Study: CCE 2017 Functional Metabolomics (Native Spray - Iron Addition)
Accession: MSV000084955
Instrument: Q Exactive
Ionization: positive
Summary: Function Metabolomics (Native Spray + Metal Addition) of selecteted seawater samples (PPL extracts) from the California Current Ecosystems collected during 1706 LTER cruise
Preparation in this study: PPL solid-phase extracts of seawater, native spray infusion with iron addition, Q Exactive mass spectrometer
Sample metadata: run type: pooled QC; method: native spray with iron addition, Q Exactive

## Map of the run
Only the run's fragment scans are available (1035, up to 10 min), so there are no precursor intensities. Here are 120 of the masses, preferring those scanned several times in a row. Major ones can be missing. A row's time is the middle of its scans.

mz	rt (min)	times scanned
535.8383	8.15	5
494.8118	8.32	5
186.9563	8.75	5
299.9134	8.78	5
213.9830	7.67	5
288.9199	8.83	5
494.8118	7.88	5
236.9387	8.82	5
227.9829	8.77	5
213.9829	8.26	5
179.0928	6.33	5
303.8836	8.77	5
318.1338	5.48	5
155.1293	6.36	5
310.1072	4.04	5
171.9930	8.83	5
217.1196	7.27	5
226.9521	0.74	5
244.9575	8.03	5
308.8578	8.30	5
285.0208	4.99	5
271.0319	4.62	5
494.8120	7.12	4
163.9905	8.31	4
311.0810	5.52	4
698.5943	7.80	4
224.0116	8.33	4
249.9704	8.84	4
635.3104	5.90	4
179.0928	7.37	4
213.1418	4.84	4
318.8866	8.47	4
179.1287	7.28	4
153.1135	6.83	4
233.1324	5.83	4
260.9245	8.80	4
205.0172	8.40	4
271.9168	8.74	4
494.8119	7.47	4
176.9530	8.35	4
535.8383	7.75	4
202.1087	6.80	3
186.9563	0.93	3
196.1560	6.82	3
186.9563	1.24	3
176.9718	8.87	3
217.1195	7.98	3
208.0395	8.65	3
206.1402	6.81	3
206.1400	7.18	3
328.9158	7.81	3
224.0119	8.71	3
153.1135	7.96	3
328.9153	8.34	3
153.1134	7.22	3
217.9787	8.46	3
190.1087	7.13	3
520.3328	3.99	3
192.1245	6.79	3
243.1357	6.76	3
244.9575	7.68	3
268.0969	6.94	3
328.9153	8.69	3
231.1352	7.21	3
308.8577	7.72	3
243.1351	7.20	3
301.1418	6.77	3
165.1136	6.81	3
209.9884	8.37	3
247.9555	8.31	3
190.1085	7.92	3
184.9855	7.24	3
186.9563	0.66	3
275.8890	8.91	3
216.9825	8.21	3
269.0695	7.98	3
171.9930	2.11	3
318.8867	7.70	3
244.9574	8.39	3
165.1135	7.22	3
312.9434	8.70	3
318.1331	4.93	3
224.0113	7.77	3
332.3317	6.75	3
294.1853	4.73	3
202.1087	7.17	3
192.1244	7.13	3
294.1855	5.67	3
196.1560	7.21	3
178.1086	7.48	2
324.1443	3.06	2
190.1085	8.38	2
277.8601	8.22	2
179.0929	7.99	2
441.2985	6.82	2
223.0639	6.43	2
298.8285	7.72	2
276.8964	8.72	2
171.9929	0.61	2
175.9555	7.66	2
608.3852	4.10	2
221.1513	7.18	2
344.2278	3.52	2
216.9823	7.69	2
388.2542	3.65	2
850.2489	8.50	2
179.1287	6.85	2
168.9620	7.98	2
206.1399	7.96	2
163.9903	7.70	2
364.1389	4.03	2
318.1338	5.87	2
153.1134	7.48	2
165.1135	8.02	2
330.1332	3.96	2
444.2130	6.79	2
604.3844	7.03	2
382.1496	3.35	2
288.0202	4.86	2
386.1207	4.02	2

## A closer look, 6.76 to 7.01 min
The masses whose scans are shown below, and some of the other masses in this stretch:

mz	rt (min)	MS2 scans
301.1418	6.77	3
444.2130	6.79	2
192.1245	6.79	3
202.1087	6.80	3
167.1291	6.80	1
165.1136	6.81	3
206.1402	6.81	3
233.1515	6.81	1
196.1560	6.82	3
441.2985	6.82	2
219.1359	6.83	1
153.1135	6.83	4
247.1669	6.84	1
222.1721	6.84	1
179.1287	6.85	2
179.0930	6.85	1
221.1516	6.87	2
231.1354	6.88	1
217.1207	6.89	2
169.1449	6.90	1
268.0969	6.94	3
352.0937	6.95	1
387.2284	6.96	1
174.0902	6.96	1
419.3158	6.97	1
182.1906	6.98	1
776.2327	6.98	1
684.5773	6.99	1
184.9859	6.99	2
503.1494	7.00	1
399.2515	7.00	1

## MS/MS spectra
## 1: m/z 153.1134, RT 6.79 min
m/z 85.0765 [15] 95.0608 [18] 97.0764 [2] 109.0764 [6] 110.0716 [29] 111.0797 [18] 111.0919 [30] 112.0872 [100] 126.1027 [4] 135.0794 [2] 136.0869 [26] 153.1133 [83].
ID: Composition C7H13N4+; not identified further.
Annotated peaks:
m/z 153.1133 C7H13N4+ precursor
m/z 136.0869 C7H10N3+ (NH3 lost)
m/z 126.1027 C6H12N3+ (HCN lost)
m/z 112.0872 C5H10N3+ (C2H3N lost)
m/z 111.0919 C6H11N2+ (CH2N2 lost)
m/z 110.0716 C5H8N3+ (C2H5N lost)
m/z 109.0764 C6H9N2+ (CH4N2 lost)
m/z 95.0608 C5H7N2+ (C2H6N2 lost)
m/z 85.0765 C4H9N2+ (C3H4N2 lost)

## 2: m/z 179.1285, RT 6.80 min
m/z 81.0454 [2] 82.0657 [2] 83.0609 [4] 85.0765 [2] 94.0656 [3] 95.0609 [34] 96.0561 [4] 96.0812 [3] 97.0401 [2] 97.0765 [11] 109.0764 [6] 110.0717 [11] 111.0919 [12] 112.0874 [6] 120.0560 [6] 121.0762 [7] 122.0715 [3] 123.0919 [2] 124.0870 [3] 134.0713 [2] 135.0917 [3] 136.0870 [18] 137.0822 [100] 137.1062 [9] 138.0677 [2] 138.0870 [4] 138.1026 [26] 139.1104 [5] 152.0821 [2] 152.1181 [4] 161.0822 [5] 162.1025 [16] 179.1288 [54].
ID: Neutral losses: NH3 to 162.1025, C3H6 to 137.0822. Fragments with one fitting formula: 162.1025 C9H12N3+, 138.1026 C7H12N3+, 137.0822 C6H9N4+, 136.0870 C7H10N3+, 121.0762 C7H9N2+, 120.0560 C6H6N3+, 112.0874 C5H10N3+, 111.0919 C6H11N2+, 110.0717 C5H8N3+, 109.0764 C6H9N2+, 97.0765 C5H9N2+, 95.0609 C5H7N2+. Formula: undetermined. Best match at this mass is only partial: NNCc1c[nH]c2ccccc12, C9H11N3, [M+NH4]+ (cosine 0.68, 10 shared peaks).

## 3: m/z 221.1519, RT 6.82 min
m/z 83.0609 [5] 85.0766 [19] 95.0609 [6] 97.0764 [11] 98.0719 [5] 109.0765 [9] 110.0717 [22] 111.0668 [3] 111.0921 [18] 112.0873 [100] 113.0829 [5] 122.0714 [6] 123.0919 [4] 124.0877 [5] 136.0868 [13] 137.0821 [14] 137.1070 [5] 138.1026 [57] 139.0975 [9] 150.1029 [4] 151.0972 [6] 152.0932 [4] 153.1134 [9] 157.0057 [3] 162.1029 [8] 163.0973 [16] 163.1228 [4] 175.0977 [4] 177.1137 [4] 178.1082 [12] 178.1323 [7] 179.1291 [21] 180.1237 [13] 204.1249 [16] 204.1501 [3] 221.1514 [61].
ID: Neutral losses: NH3 to 204.1249. Fragments with one fitting formula: 162.1029 C9H12N3+, 153.1134 C7H13N4+, 151.0972 C6H15O4+, 138.1026 C7H12N3+, 137.0821 C6H9N4+, 136.0868 C7H10N3+, 122.0714 C6H8N3+, 112.0873 C5H10N3+, 110.0717 C5H8N3+, 98.0719 C4H8N3+, 85.0766 C4H9N2+. Formula: undetermined. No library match.

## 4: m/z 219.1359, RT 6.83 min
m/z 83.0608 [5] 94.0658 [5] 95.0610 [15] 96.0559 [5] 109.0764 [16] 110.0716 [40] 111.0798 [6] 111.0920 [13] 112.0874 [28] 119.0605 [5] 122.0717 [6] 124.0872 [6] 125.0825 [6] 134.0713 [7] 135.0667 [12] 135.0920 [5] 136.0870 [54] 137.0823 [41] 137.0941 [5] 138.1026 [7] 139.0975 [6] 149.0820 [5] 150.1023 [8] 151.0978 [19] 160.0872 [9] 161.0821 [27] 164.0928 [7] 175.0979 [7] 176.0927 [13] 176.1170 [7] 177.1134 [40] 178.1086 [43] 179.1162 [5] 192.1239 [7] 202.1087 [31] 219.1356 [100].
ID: Best ion formula, uncertain: C10H15N6+.
Annotated peaks:
m/z 219.1356 C10H15N6+ precursor
m/z 202.1087 C10H12N5+ (NH3 lost)
m/z 192.1239 C9H14N5+ (HCN lost)
m/z 178.1086 C8H12N5+ (C2H3N lost)
m/z 176.0927 C8H10N5+ (C2H5N lost)
m/z 175.0979 C9H11N4+ (CH4N2 lost)
m/z 164.0928 C7H10N5+ (C3H5N lost)
m/z 161.0821 C8H9N4+ (C2H6N2 lost)
m/z 160.0872 C9H10N3+ (CH5N3 lost)
m/z 151.0978 C7H11N4+ (C3H4N2 lost)
m/z 150.1023 C8H12N3+ (C2H3N3 lost)
m/z 149.0820 C7H9N4+ (C3H6N2 lost)
m/z 139.0975 C6H11N4+ (C4H4N2 lost)
m/z 138.1026 C7H12N3+ (C3H3N3 lost)
m/z 137.0823 C6H9N4+ (C4H6N2 lost)
m/z 136.0870 C7H10N3+ (C3H5N3 lost)
m/z 135.0920 C8H11N2+ (C2H4N4 lost)
m/z 135.0667 C6H7N4+ (C4H8N2 lost)
m/z 134.0713 C7H8N3+ (C3H7N3 lost)
m/z 125.0825 C5H9N4+ (C5H6N2 lost)
m/z 124.0872 C6H10N3+ (C4H5N3 lost)
m/z 122.0717 C6H8N3+ (C4H7N3 lost)
m/z 119.0605 C7H7N2+
m/z 112.0874 C5H10N3+
m/z 111.0920 C6H11N2+
m/z 110.0716 C5H8N3+
m/z 109.0764 C6H9N2+
m/z 96.0559 C4H6N3+
m/z 95.0610 C5H7N2+
m/z 94.0658 C6H8N+
m/z 83.0608 C4H7N2+

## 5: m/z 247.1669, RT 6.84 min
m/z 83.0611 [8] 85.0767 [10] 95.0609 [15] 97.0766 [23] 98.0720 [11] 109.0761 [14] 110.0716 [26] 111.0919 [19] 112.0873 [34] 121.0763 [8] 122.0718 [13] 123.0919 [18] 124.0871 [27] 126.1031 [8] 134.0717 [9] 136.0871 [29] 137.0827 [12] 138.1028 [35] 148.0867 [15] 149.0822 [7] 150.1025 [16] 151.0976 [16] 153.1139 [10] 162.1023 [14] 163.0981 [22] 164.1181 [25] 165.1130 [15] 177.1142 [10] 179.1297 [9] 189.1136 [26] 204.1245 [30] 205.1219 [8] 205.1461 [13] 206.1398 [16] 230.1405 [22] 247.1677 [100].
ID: Composition C12H19N6+; not identified further. This ion alone may not settle the call.
Annotated peaks:
m/z 247.1677 C12H19N6+ precursor
m/z 230.1405 C12H16N5+ (NH3 lost)
m/z 206.1398 C10H16N5+ (C2H3N lost)
m/z 205.1461 C11H17N4+ (CH2N2 lost)
m/z 204.1245 C10H14N5+ (C2H5N lost)
m/z 189.1136 C10H13N4+ (C2H6N2 lost)
m/z 179.1297 C9H15N4+ (C3H4N2 lost)
m/z 165.1130 C8H13N4+ (C4H6N2 lost)
m/z 164.1181 C9H14N3+ (C3H5N3 lost)
m/z 163.0981 C8H11N4+ (C4H8N2 lost)
m/z 162.1023 C9H12N3+ (C3H7N3 lost)
m/z 153.1139 C7H13N4+ (C5H6N2 lost)
m/z 151.0976 C7H11N4+ (C5H8N2 lost)
m/z 150.1025 C8H12N3+ (C4H7N3 lost)
m/z 149.0822 C7H9N4+ (C5H10N2 lost)
m/z 148.0867 C8H10N3+ (C4H9N3 lost)
m/z 138.1028 C7H12N3+
m/z 137.0827 C6H9N4+
m/z 136.0871 C7H10N3+
m/z 134.0717 C7H8N3+
m/z 126.1031 C6H12N3+
m/z 124.0871 C6H10N3+
m/z 123.0919 C7H11N2+
m/z 122.0718 C6H8N3+
m/z 121.0763 C7H9N2+
m/z 112.0873 C5H10N3+
m/z 111.0919 C6H11N2+
m/z 110.0716 C5H8N3+
m/z 109.0761 C6H9N2+
m/z 98.0720 C4H8N3+
m/z 97.0766 C5H9N2+
m/z 95.0609 C5H7N2+
m/z 85.0767 C4H9N2+
m/z 83.0611 C4H7N2+

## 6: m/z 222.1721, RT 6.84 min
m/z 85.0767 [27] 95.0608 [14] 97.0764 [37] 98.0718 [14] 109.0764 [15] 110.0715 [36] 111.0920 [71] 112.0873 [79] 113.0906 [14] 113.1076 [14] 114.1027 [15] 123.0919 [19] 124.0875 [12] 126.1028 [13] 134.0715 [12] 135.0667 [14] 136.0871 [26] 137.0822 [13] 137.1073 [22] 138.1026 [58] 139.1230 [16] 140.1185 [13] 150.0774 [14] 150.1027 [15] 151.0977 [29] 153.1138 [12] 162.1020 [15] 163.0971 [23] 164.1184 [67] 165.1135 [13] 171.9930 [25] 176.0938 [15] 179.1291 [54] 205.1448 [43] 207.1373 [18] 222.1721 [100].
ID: Best ion formula, uncertain: C11H20N5+. This spectrum alone may not be enough to confirm it.
Annotated peaks:
m/z 222.1721 C11H20N5+ precursor
m/z 205.1448 C11H17N4+ (NH3 lost)
m/z 179.1291 C9H15N4+ (C2H5N lost)
m/z 165.1135 C8H13N4+ (C3H7N lost)
m/z 164.1184 C9H14N3+ (C2H6N2 lost)
m/z 162.1020 C9H12N3+ (C2H8N2 lost)
m/z 153.1138 C7H13N4+ (C4H7N lost)
m/z 151.0977 C7H11N4+ (C4H9N lost)
m/z 150.1027 C8H12N3+ (C3H8N2 lost)
m/z 150.0774 C6H8N5+ (C5H12 lost)
m/z 140.1185 C7H14N3+ (C4H6N2 lost)
m/z 139.1230 C8H15N2+ (C3H5N3 lost)
m/z 138.1026 C7H12N3+ (C4H8N2 lost)
m/z 137.1073 C8H13N2+ (C3H7N3 lost)
m/z 137.0822 C6H9N4+ (C5H11N lost)
m/z 136.0871 C7H10N3+ (C4H10N2 lost)
m/z 135.0667 C6H7N4+ (C5H13N lost)
m/z 134.0715 C7H8N3+ (C4H12N2 lost)
m/z 126.1028 C6H12N3+ (C5H8N2 lost)
m/z 124.0875 C6H10N3+ (C5H10N2 lost)
m/z 123.0919 C7H11N2+ (C4H9N3 lost)
m/z 114.1027 C5H12N3+
m/z 113.1076 C6H13N2+
m/z 112.0873 C5H10N3+
m/z 111.0920 C6H11N2+
m/z 110.0715 C5H8N3+
m/z 109.0764 C6H9N2+
m/z 98.0718 C4H8N3+
m/z 97.0764 C5H9N2+
m/z 95.0608 C5H7N2+
m/z 85.0767 C4H9N2+

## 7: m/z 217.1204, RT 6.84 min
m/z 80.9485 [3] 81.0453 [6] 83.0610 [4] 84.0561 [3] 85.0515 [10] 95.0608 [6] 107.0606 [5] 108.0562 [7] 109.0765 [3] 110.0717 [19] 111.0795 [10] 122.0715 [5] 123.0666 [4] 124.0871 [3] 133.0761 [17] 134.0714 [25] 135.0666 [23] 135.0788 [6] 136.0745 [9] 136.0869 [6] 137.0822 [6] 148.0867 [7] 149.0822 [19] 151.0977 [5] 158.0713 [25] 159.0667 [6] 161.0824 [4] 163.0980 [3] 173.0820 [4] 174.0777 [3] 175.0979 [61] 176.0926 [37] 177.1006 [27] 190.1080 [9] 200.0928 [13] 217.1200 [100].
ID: Best ion formula, uncertain: C10H13N6+.
Annotated peaks:
m/z 217.1200 C10H13N6+ precursor
m/z 200.0928 C10H10N5+ (NH3 lost)
m/z 190.1080 C9H12N5+ (HCN lost)
m/z 177.1006 C8H11N5+•
m/z 176.0926 C8H10N5+ (C2H3N lost)
m/z 175.0979 C9H11N4+ (CH2N2 lost)
m/z 174.0777 C8H8N5+ (C2H5N lost)
m/z 173.0820 C9H9N4+ (CH4N2 lost)
m/z 163.0980 C8H11N4+ (C2H2N2 lost)
m/z 161.0824 C8H9N4+ (C2H4N2 lost)
m/z 159.0667 C8H7N4+ (C2H6N2 lost)
m/z 158.0713 C9H8N3+ (CH5N3 lost)
m/z 151.0977 C7H11N4+ (C3H2N2 lost)
m/z 149.0822 C7H9N4+ (C3H4N2 lost)
m/z 148.0867 C8H10N3+ (C2H3N3 lost)
m/z 137.0822 C6H9N4+ (C4H4N2 lost)
m/z 136.0869 C7H10N3+ (C3H3N3 lost)
m/z 136.0745 C6H8N4+•
m/z 135.0788 C7H9N3+•
m/z 135.0666 C6H7N4+ (C4H6N2 lost)
m/z 134.0714 C7H8N3+ (C3H5N3 lost)
m/z 133.0761 C8H9N2+ (C2H4N4 lost)
m/z 124.0871 C6H10N3+ (C4H3N3 lost)
m/z 123.0666 C5H7N4+ (C5H6N2 lost)
m/z 122.0715 C6H8N3+ (C4H5N3 lost)
m/z 110.0717 C5H8N3+
m/z 109.0765 C6H9N2+
m/z 108.0562 C5H6N3+
m/z 107.0606 C6H7N2+
m/z 95.0608 C5H7N2+
m/z 84.0561 C3H6N3+
m/z 83.0610 C4H7N2+
m/z 81.0453 C4H5N2+

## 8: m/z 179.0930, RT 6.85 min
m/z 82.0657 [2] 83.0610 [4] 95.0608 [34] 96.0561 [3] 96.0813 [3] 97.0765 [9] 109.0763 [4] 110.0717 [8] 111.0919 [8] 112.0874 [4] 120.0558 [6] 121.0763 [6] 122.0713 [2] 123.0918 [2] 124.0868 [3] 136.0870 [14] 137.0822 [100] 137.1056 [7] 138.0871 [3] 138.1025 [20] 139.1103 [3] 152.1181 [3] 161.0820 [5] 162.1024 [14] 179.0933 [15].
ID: C8H11N4O+; most likely C8H10N4O as [M+H]+. No structure assigned.
Annotated peaks:
m/z 179.0933 C8H11N4O+ precursor
m/z 161.0820 C8H9N4+ (H2O lost)
m/z 137.0822 C6H9N4+ (C2H2O lost)
m/z 136.0870 C7H10N3+ (HNCO lost)
m/z 121.0763 C7H9N2+ (CH2N2O lost)
m/z 120.0558 C6H6N3+ (C2H5NO lost)
m/z 112.0874 C5H10N3+ (C3HNO lost)
m/z 111.0919 C6H11N2+ (C2N2O lost)
m/z 110.0717 C5H8N3+ (C3H3NO lost)
m/z 109.0763 C6H9N2+ (C2H2N2O lost)
m/z 97.0765 C5H9N2+ (C3H2N2O lost)
m/z 95.0608 C5H7N2+ (C3H4N2O lost)

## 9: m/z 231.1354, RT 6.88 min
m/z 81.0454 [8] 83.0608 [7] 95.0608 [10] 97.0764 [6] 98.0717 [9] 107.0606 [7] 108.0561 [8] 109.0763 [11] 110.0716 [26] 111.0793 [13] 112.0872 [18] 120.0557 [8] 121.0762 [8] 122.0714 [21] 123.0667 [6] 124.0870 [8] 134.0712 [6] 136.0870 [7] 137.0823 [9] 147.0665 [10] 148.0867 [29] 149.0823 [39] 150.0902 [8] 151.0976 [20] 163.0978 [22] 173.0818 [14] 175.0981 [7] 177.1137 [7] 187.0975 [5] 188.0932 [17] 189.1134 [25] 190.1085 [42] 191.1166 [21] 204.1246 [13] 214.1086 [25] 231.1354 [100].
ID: Neutral losses: NH3 to 214.1086, HCN to 204.1246. Fragments with one fitting formula: 163.0978 C8H11N4+, 149.0823 C7H9N4+, 147.0665 C7H7N4+, 137.0823 C6H9N4+, 136.0870 C7H10N3+, 134.0712 C7H8N3+, 124.0870 C6H10N3+, 123.0667 C5H7N4+, 122.0714 C6H8N3+, 120.0557 C6H6N3+, 110.0716 C5H8N3+, 109.0763 C6H9N2+, 108.0561 C5H6N3+, 98.0717 C4H8N3+, 97.0764 C5H9N2+, 95.0608 C5H7N2+, 83.0608 C4H7N2+. Formula: undetermined. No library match.

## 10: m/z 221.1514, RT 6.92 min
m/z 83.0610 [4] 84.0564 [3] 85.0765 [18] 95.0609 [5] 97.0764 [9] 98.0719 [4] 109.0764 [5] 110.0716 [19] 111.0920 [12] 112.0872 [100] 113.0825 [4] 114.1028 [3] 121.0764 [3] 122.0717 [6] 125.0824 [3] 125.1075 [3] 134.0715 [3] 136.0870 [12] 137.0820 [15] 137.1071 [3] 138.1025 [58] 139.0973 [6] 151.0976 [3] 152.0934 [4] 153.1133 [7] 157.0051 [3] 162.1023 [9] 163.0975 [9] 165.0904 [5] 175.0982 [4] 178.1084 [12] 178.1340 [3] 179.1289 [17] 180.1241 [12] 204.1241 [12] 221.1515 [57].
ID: Best ion formula, uncertain: C10H17N6+. This spectrum alone may not be enough to confirm it.
Annotated peaks:
m/z 221.1515 C10H17N6+ precursor
m/z 204.1241 C10H14N5+ (NH3 lost)
m/z 180.1241 C8H14N5+ (C2H3N lost)
m/z 179.1289 C9H15N4+ (CH2N2 lost)
m/z 178.1084 C8H12N5+ (C2H5N lost)
m/z 163.0975 C8H11N4+ (C2H6N2 lost)
m/z 162.1023 C9H12N3+ (CH5N3 lost)
m/z 153.1133 C7H13N4+ (C3H4N2 lost)
m/z 139.0973 C6H11N4+ (C4H6N2 lost)
m/z 138.1025 C7H12N3+ (C3H5N3 lost)
m/z 137.0820 C6H9N4+ (C4H8N2 lost)
m/z 136.0870 C7H10N3+ (C3H7N3 lost)
m/z 122.0717 C6H8N3+ (C4H9N3 lost)
m/z 112.0872 C5H10N3+
m/z 111.0920 C6H11N2+
m/z 110.0716 C5H8N3+
m/z 109.0764 C6H9N2+
m/z 97.0764 C5H9N2+
m/z 95.0609 C5H7N2+
m/z 85.0765 C4H9N2+
m/z 83.0610 C4H7N2+

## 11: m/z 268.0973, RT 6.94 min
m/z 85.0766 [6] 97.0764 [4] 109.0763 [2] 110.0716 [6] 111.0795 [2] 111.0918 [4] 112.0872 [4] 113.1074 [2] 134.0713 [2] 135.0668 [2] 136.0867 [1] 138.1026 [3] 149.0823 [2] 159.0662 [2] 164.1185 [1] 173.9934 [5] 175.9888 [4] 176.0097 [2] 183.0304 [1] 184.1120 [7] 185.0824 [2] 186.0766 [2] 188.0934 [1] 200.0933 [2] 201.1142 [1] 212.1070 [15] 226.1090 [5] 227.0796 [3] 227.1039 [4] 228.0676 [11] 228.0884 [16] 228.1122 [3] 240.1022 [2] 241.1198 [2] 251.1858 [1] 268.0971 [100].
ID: Best ion formula, uncertain: C16H14NO3+. This scan alone may not settle the call.

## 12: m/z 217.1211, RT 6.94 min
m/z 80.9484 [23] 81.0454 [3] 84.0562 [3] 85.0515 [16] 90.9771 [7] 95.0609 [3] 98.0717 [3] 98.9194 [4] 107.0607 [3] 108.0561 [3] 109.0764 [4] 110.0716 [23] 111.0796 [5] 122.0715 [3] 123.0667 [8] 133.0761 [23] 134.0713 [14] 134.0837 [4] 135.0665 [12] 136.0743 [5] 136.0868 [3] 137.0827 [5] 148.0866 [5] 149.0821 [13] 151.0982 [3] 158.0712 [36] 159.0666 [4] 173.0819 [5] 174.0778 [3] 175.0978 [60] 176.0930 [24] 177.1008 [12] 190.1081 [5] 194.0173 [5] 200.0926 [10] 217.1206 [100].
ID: Fragments with one fitting formula: 174.0778 C8H8N5+, 159.0666 C8H7N4+, 158.0712 C9H8N3+, 149.0821 C7H9N4+, 137.0827 C6H9N4+, 136.0868 C7H10N3+, 135.0665 C6H7N4+, 134.0713 C7H8N3+, 123.0667 C5H7N4+, 122.0715 C6H8N3+, 110.0716 C5H8N3+, 109.0764 C6H9N2+, 108.0561 C5H6N3+, 95.0609 C5H7N2+, 84.0562 C3H6N3+. Formula: undetermined. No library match.

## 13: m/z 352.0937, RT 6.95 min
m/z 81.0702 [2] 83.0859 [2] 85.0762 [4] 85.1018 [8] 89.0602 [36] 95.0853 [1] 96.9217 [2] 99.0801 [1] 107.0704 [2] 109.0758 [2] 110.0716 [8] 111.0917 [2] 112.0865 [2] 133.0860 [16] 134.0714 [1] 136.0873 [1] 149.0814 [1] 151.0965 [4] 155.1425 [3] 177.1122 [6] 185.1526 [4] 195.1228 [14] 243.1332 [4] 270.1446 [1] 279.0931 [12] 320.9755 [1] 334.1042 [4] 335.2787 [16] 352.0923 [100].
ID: Fragments with one fitting formula: 151.0965 C6H15O4+, 133.0860 C6H13O3+, 110.0716 C5H8N3+, 89.0602 C4H9O2+, 85.1018 C6H13+, 85.0762 C4H9N2+, 83.0859 C6H11+, 81.0702 C6H9+. Formula: undetermined. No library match.

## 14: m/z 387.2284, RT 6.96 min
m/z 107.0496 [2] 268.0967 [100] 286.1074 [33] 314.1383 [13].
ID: Best ion formula, uncertain: C22H31N2O4+. Some main peaks are unassigned, so the spectrum may be mixed.

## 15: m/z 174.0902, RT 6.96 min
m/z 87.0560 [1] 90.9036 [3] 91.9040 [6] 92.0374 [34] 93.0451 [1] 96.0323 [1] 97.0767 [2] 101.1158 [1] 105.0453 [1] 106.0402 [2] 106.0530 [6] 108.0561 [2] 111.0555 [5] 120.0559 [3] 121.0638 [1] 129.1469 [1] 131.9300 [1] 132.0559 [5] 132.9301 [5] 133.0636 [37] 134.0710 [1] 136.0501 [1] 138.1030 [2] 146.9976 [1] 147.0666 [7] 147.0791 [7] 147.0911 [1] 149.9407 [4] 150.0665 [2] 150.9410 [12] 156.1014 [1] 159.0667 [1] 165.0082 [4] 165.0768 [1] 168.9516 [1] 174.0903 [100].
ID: Neutral losses: HCN to 147.0791. Fragments with one fitting formula: 147.0666 C7H7N4+, 132.0559 C7H6N3+, 120.0559 C6H6N3+, 108.0561 C5H6N3+. Formula: undetermined. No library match.

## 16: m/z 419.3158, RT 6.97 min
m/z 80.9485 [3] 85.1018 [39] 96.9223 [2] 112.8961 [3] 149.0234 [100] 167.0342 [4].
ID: [M+H]+ of C26H42O4; a weak lead is Diisononyl phthalate, CC(C)CCCCCCOC(=O)c1ccccc1C(=O)OCCCCCCC(C)C or something close to it. Class: Benzene and substituted derivatives.
Annotated peaks:
m/z 149.0234 C8H5O3+
m/z 85.1018 C6H13+

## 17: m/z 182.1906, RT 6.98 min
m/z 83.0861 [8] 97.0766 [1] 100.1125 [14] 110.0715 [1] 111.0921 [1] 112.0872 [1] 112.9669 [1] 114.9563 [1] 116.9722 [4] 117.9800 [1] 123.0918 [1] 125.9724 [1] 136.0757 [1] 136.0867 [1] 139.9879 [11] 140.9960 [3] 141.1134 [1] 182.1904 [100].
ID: Composition C12H24N+; not identified further.
Annotated peaks:
m/z 182.1904 C12H24N+ precursor
m/z 100.1125 C6H14N+ (C6H10 lost)
m/z 83.0861 C6H11+ (C6H13N lost)

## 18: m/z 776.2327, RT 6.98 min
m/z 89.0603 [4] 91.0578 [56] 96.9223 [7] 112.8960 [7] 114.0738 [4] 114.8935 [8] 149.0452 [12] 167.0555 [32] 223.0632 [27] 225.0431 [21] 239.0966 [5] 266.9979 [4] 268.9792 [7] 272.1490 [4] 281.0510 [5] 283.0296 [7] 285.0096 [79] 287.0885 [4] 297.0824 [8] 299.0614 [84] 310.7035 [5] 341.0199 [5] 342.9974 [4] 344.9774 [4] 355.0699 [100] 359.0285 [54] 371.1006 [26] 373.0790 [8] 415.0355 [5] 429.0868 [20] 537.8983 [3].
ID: Reads as siloxane background ion.

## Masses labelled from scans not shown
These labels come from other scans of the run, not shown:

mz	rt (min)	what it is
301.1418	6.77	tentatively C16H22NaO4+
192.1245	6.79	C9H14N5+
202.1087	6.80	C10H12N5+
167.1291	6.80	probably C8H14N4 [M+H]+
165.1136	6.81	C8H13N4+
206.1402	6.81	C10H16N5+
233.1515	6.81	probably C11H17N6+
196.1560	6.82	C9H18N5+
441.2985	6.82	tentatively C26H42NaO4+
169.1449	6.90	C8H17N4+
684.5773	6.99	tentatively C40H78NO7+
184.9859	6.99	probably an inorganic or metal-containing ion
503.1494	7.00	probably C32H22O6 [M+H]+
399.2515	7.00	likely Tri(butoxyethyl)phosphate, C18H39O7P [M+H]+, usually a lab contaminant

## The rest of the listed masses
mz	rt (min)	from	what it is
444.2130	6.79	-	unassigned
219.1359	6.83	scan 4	tentatively C10H15N6+
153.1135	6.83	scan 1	C7H13N4+
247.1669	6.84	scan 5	probably C12H19N6+
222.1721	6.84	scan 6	tentatively C11H20N5+
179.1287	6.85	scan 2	unassigned
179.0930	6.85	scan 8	probably C8H10N4O [M+H]+
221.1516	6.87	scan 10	tentatively C10H17N6+
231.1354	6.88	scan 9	unassigned
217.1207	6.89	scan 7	tentatively C10H13N6+
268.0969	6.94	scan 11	tentatively C16H14NO3+
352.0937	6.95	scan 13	unassigned
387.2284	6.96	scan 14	tentatively C22H31N2O4+ (the spectrum may be mixed)
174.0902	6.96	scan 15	unassigned
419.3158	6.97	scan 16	tentatively Diisononyl phthalate or an isomer, C26H42O4 [M+H]+, usually a lab contaminant
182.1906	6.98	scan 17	C12H24N+
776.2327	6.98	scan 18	probably a siloxane background ion